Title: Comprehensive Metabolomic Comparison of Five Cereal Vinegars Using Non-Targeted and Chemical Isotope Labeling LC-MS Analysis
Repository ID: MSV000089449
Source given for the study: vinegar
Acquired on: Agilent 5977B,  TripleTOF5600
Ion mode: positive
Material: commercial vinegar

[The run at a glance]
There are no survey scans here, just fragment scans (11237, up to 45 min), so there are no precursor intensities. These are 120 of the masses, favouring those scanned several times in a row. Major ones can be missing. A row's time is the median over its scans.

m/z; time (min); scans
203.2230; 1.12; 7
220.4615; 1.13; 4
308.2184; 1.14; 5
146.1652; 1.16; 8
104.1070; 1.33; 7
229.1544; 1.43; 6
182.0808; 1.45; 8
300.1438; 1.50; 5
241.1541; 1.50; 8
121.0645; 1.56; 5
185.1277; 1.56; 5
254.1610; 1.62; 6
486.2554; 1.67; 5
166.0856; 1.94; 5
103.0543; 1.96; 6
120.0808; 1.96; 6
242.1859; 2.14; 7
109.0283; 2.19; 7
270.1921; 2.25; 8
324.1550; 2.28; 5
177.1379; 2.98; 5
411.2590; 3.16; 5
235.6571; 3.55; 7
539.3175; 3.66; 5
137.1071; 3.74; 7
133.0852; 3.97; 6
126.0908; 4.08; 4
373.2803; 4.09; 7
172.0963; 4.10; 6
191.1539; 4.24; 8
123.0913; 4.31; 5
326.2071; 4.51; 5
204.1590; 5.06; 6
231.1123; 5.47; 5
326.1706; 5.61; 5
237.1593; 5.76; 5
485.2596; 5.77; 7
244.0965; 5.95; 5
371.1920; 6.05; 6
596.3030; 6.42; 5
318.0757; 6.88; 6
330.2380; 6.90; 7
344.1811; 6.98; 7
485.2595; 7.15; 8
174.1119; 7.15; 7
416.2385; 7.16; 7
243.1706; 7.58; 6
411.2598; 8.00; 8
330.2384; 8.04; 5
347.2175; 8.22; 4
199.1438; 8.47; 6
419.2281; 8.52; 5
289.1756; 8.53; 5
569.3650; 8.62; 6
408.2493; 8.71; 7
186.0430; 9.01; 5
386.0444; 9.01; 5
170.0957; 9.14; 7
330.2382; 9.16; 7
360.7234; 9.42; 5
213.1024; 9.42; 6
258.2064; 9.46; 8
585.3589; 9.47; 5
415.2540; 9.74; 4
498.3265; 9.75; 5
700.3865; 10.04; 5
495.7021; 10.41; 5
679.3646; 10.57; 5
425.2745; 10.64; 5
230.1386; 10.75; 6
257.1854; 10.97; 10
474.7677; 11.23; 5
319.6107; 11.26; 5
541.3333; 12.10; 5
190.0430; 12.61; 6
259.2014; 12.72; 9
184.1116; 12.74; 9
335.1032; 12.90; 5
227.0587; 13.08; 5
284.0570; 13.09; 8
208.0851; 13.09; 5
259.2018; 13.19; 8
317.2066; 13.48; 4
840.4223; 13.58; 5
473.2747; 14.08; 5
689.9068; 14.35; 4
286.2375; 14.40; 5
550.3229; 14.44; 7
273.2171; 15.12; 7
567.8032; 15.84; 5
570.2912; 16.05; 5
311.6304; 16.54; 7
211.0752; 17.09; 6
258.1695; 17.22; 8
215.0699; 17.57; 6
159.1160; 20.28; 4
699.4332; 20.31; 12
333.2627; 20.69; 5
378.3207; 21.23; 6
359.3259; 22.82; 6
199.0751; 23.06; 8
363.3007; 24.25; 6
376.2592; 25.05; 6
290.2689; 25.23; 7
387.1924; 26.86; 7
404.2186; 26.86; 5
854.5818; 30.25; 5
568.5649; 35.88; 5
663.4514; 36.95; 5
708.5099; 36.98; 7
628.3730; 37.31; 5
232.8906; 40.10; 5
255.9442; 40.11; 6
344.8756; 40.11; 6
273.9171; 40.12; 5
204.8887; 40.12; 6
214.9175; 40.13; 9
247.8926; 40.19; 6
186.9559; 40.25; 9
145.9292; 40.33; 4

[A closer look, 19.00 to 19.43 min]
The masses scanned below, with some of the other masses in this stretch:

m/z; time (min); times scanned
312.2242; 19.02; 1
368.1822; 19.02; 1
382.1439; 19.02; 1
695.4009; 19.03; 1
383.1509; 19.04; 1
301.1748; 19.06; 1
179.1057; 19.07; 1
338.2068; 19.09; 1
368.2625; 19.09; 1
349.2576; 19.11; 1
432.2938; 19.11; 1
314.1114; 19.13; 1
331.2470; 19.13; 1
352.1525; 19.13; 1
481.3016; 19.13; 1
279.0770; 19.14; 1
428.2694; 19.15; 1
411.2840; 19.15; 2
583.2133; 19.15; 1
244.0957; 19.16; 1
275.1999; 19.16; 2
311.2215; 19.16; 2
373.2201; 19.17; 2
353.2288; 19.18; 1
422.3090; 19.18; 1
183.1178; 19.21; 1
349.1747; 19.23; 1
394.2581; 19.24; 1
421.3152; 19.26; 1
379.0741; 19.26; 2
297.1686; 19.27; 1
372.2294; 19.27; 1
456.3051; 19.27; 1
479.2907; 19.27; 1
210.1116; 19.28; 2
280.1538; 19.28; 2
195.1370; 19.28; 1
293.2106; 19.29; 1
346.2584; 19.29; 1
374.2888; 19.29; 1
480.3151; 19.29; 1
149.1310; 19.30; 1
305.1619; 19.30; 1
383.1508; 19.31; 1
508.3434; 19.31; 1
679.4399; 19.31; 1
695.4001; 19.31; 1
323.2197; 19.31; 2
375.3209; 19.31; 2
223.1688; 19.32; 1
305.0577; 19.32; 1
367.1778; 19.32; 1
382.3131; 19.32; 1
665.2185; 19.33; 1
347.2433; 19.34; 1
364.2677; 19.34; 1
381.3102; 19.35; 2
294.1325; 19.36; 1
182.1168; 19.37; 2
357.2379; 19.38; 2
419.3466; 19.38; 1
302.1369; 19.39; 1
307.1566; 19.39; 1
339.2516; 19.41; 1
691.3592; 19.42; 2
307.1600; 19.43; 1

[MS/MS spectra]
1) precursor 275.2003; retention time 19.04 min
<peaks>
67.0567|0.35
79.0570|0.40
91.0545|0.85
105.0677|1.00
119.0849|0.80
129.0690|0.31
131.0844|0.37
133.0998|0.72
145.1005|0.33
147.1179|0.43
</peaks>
Low-mass fragments fit 147.1179 C11H15+, 91.0545 C7H7+.

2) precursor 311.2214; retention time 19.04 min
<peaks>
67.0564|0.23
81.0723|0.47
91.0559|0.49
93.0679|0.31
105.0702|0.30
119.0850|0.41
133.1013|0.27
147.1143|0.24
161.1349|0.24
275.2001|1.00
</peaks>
Composition C18H31O4+; not identified further. Some main peaks are unassigned, so the spectrum may be mixed.

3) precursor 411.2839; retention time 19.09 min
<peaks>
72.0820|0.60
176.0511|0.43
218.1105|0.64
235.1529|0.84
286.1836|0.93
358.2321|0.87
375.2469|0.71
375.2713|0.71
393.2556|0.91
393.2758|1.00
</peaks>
Best ion formula, uncertain: C22H39N2O5+. A better scan would help confirm this.

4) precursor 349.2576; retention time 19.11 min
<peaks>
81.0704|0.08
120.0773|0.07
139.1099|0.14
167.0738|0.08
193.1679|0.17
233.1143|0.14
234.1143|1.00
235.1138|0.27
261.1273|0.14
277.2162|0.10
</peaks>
Low-mass fragments fit 81.0704 C6H9+.

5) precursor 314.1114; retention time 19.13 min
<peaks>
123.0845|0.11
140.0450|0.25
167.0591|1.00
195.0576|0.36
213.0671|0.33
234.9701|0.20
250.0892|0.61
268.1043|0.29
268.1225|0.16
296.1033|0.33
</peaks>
Mass differences fit H2O to 296.1033. Low-mass fragments fit 140.0450 C5H6N3O2+.

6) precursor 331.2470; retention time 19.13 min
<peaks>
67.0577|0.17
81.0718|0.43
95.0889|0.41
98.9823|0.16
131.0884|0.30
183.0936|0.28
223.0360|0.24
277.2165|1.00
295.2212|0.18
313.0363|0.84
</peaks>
Best ion formula, uncertain: C18H35O5+. Some main peaks are unassigned, so the spectrum may be mixed.

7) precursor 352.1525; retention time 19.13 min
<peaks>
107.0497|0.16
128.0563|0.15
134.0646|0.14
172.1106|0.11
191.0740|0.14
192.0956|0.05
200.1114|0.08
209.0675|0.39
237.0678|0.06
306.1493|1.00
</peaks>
Best ion formula, uncertain: C21H22NO4+. Confidence 0.53.
Peak assignments: m/z 107.0497 C7H7O+ | m/z 191.0740 C14H9N+• | m/z 209.0675 C10H11NO4+• | m/z 306.1493 C20H20NO2+ loss of CH2O2

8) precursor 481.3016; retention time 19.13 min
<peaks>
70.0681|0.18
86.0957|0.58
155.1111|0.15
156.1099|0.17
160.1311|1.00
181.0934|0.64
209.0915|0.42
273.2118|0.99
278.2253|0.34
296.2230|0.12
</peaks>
Mass differences fit C8H13NO5 to 278.2253. Low-mass fragments fit 86.0957 C5H12N+.

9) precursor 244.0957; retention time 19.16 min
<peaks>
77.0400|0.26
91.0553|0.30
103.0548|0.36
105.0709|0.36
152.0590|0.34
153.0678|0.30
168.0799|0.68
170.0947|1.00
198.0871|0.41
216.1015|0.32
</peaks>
Composition C14H14NO3+; not identified further.

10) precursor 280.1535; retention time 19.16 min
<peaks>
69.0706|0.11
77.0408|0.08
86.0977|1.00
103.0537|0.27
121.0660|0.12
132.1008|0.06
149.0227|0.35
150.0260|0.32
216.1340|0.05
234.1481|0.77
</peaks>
Best ion formula, uncertain: C15H22NO4+. Confidence 0.83.
Peak assignments: m/z 69.0706 C5H9+ | m/z 86.0977 C5H12N+ loss of C10H10O4 | m/z 103.0537 C8H7+ loss of C7H15NO4 | m/z 121.0660 C8H9O+ loss of C7H13NO3 | m/z 149.0227 C8H5O3+ loss of C7H17NO | m/z 234.1481 C14H20NO2+ loss of CH2O2

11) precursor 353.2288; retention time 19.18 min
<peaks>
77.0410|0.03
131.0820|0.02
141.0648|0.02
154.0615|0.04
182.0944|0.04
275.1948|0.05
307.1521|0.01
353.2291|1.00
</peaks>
Composition C18H34NaO5+; not identified further. This ion alone may not settle the call.

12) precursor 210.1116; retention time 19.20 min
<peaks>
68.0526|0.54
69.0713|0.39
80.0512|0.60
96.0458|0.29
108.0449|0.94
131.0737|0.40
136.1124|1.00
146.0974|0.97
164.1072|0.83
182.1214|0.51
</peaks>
Best ion formula, uncertain: C11H16NO3+. The call may need more than this one scan. Confidence 0.78.
Ranked candidates for C11H15NO3 [M+H]+: 0.18 2-(2-formylpyrrol-1-yl)-4-methylpentanoic acid, CC(C)CC(C(=O)O)n1cccc1C=O | 0.11 2-(2-formylpyrrol-1-yl)-3-methylpentanoic acid, CCC(C)C(C(=O)O)n1cccc1C=O | 0.04 6-(5-formyl-1H-pyrrol-2-yl)hexanoic acid, O=Cc1ccc(CCCCCC(=O)O)[nH]1 | 0.67 not listed
Peak assignments: m/z 108.0449 C6H6NO+ loss of C5H10O2 | m/z 131.0737 C9H9N+• | m/z 136.1124 C9H14N+ loss of C2H2O3 | m/z 146.0974 C10H12N+ loss of CH2O2 + H2O | m/z 164.1072 C10H14NO+ loss of CH2O2

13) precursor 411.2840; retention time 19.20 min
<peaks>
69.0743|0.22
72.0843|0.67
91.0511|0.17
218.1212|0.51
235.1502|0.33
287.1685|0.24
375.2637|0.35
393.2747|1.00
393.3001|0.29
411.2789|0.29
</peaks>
Best ion formula, uncertain: C22H39N2O5+. A better scan would help confirm this.

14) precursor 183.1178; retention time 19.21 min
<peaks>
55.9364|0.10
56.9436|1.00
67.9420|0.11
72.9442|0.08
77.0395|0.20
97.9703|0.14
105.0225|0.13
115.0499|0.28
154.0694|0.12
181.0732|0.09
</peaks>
Low-mass fragments fit 77.0395 C6H5+.

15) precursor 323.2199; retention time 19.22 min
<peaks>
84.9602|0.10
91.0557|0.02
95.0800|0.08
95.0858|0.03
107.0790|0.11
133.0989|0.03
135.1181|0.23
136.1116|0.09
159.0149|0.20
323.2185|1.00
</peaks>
Low-mass fragments fit 95.0858 C7H11+.

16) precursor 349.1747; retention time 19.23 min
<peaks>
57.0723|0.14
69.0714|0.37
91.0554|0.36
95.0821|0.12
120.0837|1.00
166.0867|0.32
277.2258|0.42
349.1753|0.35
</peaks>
Likely formula C18H24N2O5 ([M+H]+, ion C18H25N2O5+).

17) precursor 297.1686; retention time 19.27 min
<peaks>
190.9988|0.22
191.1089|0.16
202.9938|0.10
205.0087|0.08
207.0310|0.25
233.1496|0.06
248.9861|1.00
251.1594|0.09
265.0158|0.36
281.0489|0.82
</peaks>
Likely siloxane background ion. Confidence 0.95.

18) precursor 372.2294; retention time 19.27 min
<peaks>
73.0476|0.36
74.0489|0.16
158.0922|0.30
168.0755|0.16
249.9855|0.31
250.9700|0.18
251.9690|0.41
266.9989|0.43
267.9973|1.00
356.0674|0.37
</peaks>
Best ion formula, uncertain: C21H30N3O3+. Some main peaks are unassigned, so the spectrum may be mixed.

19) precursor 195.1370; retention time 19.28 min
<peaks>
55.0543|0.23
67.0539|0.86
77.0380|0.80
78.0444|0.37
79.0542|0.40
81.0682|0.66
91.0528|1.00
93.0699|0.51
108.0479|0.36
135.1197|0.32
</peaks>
Composition C12H19O2+; not identified further. May be an in-source fragment.

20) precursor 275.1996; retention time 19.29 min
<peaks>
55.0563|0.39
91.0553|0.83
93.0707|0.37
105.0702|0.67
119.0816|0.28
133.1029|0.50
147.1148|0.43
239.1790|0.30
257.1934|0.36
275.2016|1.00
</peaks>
Composition C18H27O2+; not identified further. May be an in-source fragment.

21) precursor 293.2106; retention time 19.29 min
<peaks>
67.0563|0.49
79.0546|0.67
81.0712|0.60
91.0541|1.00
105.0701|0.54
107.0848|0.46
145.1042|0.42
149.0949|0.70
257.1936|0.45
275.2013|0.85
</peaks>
Composition C18H29O3+; not identified further.

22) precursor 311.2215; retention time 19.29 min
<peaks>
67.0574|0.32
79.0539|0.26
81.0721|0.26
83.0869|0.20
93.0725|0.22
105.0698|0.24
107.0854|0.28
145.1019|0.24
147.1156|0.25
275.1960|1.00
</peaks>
Composition C18H31O4+; not identified further.

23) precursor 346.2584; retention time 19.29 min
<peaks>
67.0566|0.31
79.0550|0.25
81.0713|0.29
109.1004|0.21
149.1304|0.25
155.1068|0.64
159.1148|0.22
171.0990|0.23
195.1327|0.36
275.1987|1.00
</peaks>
Composition C18H36NO5+; not identified further. A better scan would help confirm this.

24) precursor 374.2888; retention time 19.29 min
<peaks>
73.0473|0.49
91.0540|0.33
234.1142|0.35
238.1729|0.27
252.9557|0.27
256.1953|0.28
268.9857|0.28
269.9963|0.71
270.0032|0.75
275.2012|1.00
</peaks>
Low-mass fragments fit 91.0540 C7H7+.

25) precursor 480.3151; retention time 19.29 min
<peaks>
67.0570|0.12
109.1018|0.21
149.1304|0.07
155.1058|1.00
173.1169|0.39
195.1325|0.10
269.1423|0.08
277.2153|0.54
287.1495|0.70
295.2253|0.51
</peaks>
Likely formula C23H42O9 ([M+NH4]+, ion C23H46NO9+). Some main peaks are unassigned, so the spectrum may be mixed.

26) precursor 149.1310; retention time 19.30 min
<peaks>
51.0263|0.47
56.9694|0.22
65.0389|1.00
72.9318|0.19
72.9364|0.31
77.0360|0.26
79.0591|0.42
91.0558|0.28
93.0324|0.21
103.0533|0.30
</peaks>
Best ion formula, uncertain: C11H17+. May be an in-source fragment. Some main peaks are unassigned, so the spectrum may be mixed.

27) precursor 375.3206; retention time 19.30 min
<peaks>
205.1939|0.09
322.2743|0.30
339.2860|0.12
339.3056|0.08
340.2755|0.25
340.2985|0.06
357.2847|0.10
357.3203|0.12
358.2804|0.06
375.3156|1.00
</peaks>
No confident match or formula.

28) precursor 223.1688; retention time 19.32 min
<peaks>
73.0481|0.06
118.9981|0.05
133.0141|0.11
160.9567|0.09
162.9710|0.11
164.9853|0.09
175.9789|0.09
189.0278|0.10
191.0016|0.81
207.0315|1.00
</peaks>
Best ion formula, uncertain: C14H23O2+. The call may need more than this one scan. Some main peaks are unassigned, so the spectrum may be mixed.

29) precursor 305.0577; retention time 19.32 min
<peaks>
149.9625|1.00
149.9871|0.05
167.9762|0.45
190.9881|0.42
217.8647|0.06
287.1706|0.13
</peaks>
Likely inorganic or metal-containing ion. Confidence 0.80.

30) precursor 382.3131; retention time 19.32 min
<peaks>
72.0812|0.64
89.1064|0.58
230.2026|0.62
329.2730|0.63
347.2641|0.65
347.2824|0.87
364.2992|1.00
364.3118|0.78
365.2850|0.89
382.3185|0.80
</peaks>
Best ion formula, uncertain: C22H41N2O3+. The selected precursor is its M+1 isotope peak.

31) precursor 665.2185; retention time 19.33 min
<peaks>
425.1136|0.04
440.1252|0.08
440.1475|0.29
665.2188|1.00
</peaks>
Best ion formula, uncertain: C33H38NaO13+. This ion alone may not settle the call. Confidence 0.76.
Peak assignments: m/z 440.1252 C25H21NaO6+• | m/z 665.2188 precursor

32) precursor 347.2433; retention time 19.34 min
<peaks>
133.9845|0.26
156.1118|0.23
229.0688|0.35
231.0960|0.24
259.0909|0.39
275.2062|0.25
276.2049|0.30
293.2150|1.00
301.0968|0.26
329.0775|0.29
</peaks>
Best ion formula, uncertain: C18H35O6+. Some main peaks are unassigned, so the spectrum may be mixed.

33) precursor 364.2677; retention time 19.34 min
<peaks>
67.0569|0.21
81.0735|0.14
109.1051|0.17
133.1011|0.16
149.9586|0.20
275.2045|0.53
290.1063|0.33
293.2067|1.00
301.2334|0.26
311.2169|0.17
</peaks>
Best ion formula, uncertain: C18H38NO6+. This ion alone may not settle the call. Some main peaks are unassigned, so the spectrum may be mixed.

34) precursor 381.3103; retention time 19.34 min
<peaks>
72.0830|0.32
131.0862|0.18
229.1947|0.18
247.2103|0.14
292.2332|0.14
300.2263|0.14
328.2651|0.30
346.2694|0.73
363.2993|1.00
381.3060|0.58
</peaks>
Low-mass fragments fit 131.0862 C10H11+.

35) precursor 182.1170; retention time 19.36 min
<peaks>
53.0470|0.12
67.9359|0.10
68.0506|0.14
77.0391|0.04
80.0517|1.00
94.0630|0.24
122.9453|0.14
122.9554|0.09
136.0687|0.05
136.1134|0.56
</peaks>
Composition C10H16NO2+; not identified further. A better scan would help confirm this. Some main peaks are unassigned, so the spectrum may be mixed.

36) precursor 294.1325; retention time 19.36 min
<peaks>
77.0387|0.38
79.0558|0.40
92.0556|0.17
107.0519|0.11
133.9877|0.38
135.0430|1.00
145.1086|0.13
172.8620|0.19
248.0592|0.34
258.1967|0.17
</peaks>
Low-mass fragments fit 77.0387 C6H5+.

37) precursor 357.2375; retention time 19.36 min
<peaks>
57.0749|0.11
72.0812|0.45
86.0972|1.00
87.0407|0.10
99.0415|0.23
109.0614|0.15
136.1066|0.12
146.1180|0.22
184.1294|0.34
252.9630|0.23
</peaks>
Best ion formula, uncertain: C18H33N2O5+. Confidence 0.55.
Peak assignments: m/z 72.0812 C4H10N+ | m/z 86.0972 C5H12N+ | m/z 109.0614 C2H9N2O3+ | m/z 146.1180 C7H16NO2+

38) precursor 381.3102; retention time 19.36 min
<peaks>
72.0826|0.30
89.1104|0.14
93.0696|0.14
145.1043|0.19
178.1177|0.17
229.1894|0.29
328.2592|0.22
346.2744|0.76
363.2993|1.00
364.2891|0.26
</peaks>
Likely formula C22H40N2O3 ([M+H]+, ion C22H41N2O3+). Confidence 0.76.
Peak assignments: m/z 93.0696 C7H9+ | m/z 346.2744 C22H36NO2+ loss of H2O + NH3 | m/z 363.2993 C22H39N2O2+ loss of H2O

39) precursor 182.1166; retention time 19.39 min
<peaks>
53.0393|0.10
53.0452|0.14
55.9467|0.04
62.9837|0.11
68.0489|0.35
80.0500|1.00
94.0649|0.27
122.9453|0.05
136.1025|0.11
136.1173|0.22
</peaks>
Likely formula C10H15NO2 ([M+H]+, ion C10H16NO2+). A better scan would help confirm this. Confidence 0.86.
Peak assignments: m/z 53.0393 C4H5+ loss of C6H11NO2 | m/z 68.0489 C4H6N+ loss of C6H10O2 | m/z 80.0500 C5H6N+ loss of C5H10O2 | m/z 94.0649 C6H8N+ loss of C4H8O2

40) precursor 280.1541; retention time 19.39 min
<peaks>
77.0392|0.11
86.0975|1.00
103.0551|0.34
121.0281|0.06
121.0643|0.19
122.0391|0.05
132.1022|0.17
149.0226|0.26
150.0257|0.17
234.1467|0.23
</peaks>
Best ion formula, uncertain: C15H22NO4+. Confidence 0.83. Class: Carboxylic acids and derivatives.
Peak assignments: m/z 77.0392 C6H5+ | m/z 86.0975 C5H12N+ loss of C10H10O4 | m/z 103.0551 C8H7+ loss of C7H15NO4 | m/z 121.0281 C7H5O2+ loss of C8H17NO2 | m/z 121.0643 C8H9O+ loss of C7H13NO3 | m/z 132.1022 C6H14NO2+ loss of C9H8O2 | m/z 149.0226 C8H5O3+ loss of C7H17NO

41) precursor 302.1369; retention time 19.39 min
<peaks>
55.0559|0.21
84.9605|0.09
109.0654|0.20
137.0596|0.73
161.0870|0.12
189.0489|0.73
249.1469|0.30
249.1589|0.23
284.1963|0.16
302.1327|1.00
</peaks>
Best ion formula, uncertain: C15H21NNaO4+. This ion alone may not settle the call.

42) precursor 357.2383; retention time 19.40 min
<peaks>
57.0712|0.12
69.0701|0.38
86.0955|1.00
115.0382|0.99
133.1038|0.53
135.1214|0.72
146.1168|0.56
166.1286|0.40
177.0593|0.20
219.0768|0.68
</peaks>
Low-mass fragments fit 86.0955 C5H12N+, 69.0701 C5H9+.

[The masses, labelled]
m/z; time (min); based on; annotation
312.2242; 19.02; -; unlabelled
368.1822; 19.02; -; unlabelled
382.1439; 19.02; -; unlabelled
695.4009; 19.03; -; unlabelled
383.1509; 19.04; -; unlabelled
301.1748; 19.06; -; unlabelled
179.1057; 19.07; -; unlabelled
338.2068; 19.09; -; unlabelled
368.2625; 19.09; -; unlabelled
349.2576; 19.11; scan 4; unlabelled
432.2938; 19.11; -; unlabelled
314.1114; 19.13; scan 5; unlabelled
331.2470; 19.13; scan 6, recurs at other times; tentatively C18H35O5+ (the spectrum may be mixed) (perhaps background, or a peak's tail)
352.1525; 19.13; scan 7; tentatively C21H22NO4+
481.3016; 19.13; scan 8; unlabelled
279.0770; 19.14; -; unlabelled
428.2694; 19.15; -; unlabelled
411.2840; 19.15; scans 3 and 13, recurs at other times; tentatively C22H39N2O5+ (perhaps background, or a peak's tail)
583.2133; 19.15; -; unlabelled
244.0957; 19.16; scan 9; probably C14H14NO3+
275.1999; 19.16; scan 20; probably C18H27O2+
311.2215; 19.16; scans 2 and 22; probably C18H31O4+ (the spectrum may be mixed)
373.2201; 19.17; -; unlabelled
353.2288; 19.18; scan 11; probably C18H34NaO5+
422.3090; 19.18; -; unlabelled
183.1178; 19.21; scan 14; unlabelled
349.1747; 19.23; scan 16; probably C18H24N2O5 [M+H]+
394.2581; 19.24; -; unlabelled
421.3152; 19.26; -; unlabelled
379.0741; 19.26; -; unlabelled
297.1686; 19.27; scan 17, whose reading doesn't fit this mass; unlabelled
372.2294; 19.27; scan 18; tentatively C21H30N3O3+ (the spectrum may be mixed)
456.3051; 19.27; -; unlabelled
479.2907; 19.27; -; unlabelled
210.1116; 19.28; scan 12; tentatively C11H16NO3+
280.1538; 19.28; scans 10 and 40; tentatively C15H22NO4+
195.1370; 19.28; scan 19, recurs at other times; probably C12H19O2+ (perhaps background, or a peak's tail)
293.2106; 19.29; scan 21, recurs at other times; probably C18H29O3+ (perhaps background, or a peak's tail)
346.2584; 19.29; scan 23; probably C18H36NO5+
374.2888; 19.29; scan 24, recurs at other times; unlabelled (perhaps background, or a peak's tail)
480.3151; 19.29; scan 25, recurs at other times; probably C23H42O9 [M+NH4]+ (the spectrum may be mixed) (perhaps background, or a peak's tail)
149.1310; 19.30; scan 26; tentatively C11H17+ (the spectrum may be mixed)
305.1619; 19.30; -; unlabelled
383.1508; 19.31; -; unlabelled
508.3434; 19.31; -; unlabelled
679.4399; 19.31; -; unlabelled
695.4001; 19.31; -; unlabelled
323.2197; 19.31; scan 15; unlabelled
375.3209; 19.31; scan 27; unlabelled
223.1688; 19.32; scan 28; tentatively C14H23O2+ (the spectrum may be mixed)
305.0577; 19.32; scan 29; probably an inorganic or metal-containing ion
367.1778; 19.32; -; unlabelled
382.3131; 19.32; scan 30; perhaps an isotope peak of C22H41N2O3+
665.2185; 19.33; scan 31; tentatively C33H38NaO13+
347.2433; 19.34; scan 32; tentatively C18H35O6+ (the spectrum may be mixed)
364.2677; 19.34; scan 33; tentatively C18H38NO6+ (the spectrum may be mixed)
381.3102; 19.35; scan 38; probably C22H40N2O3 [M+H]+
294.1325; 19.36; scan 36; unlabelled
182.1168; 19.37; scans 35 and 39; probably C10H15NO2 [M+H]+
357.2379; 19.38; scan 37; tentatively C18H33N2O5+
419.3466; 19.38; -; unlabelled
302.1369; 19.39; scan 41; tentatively C15H21NNaO4+
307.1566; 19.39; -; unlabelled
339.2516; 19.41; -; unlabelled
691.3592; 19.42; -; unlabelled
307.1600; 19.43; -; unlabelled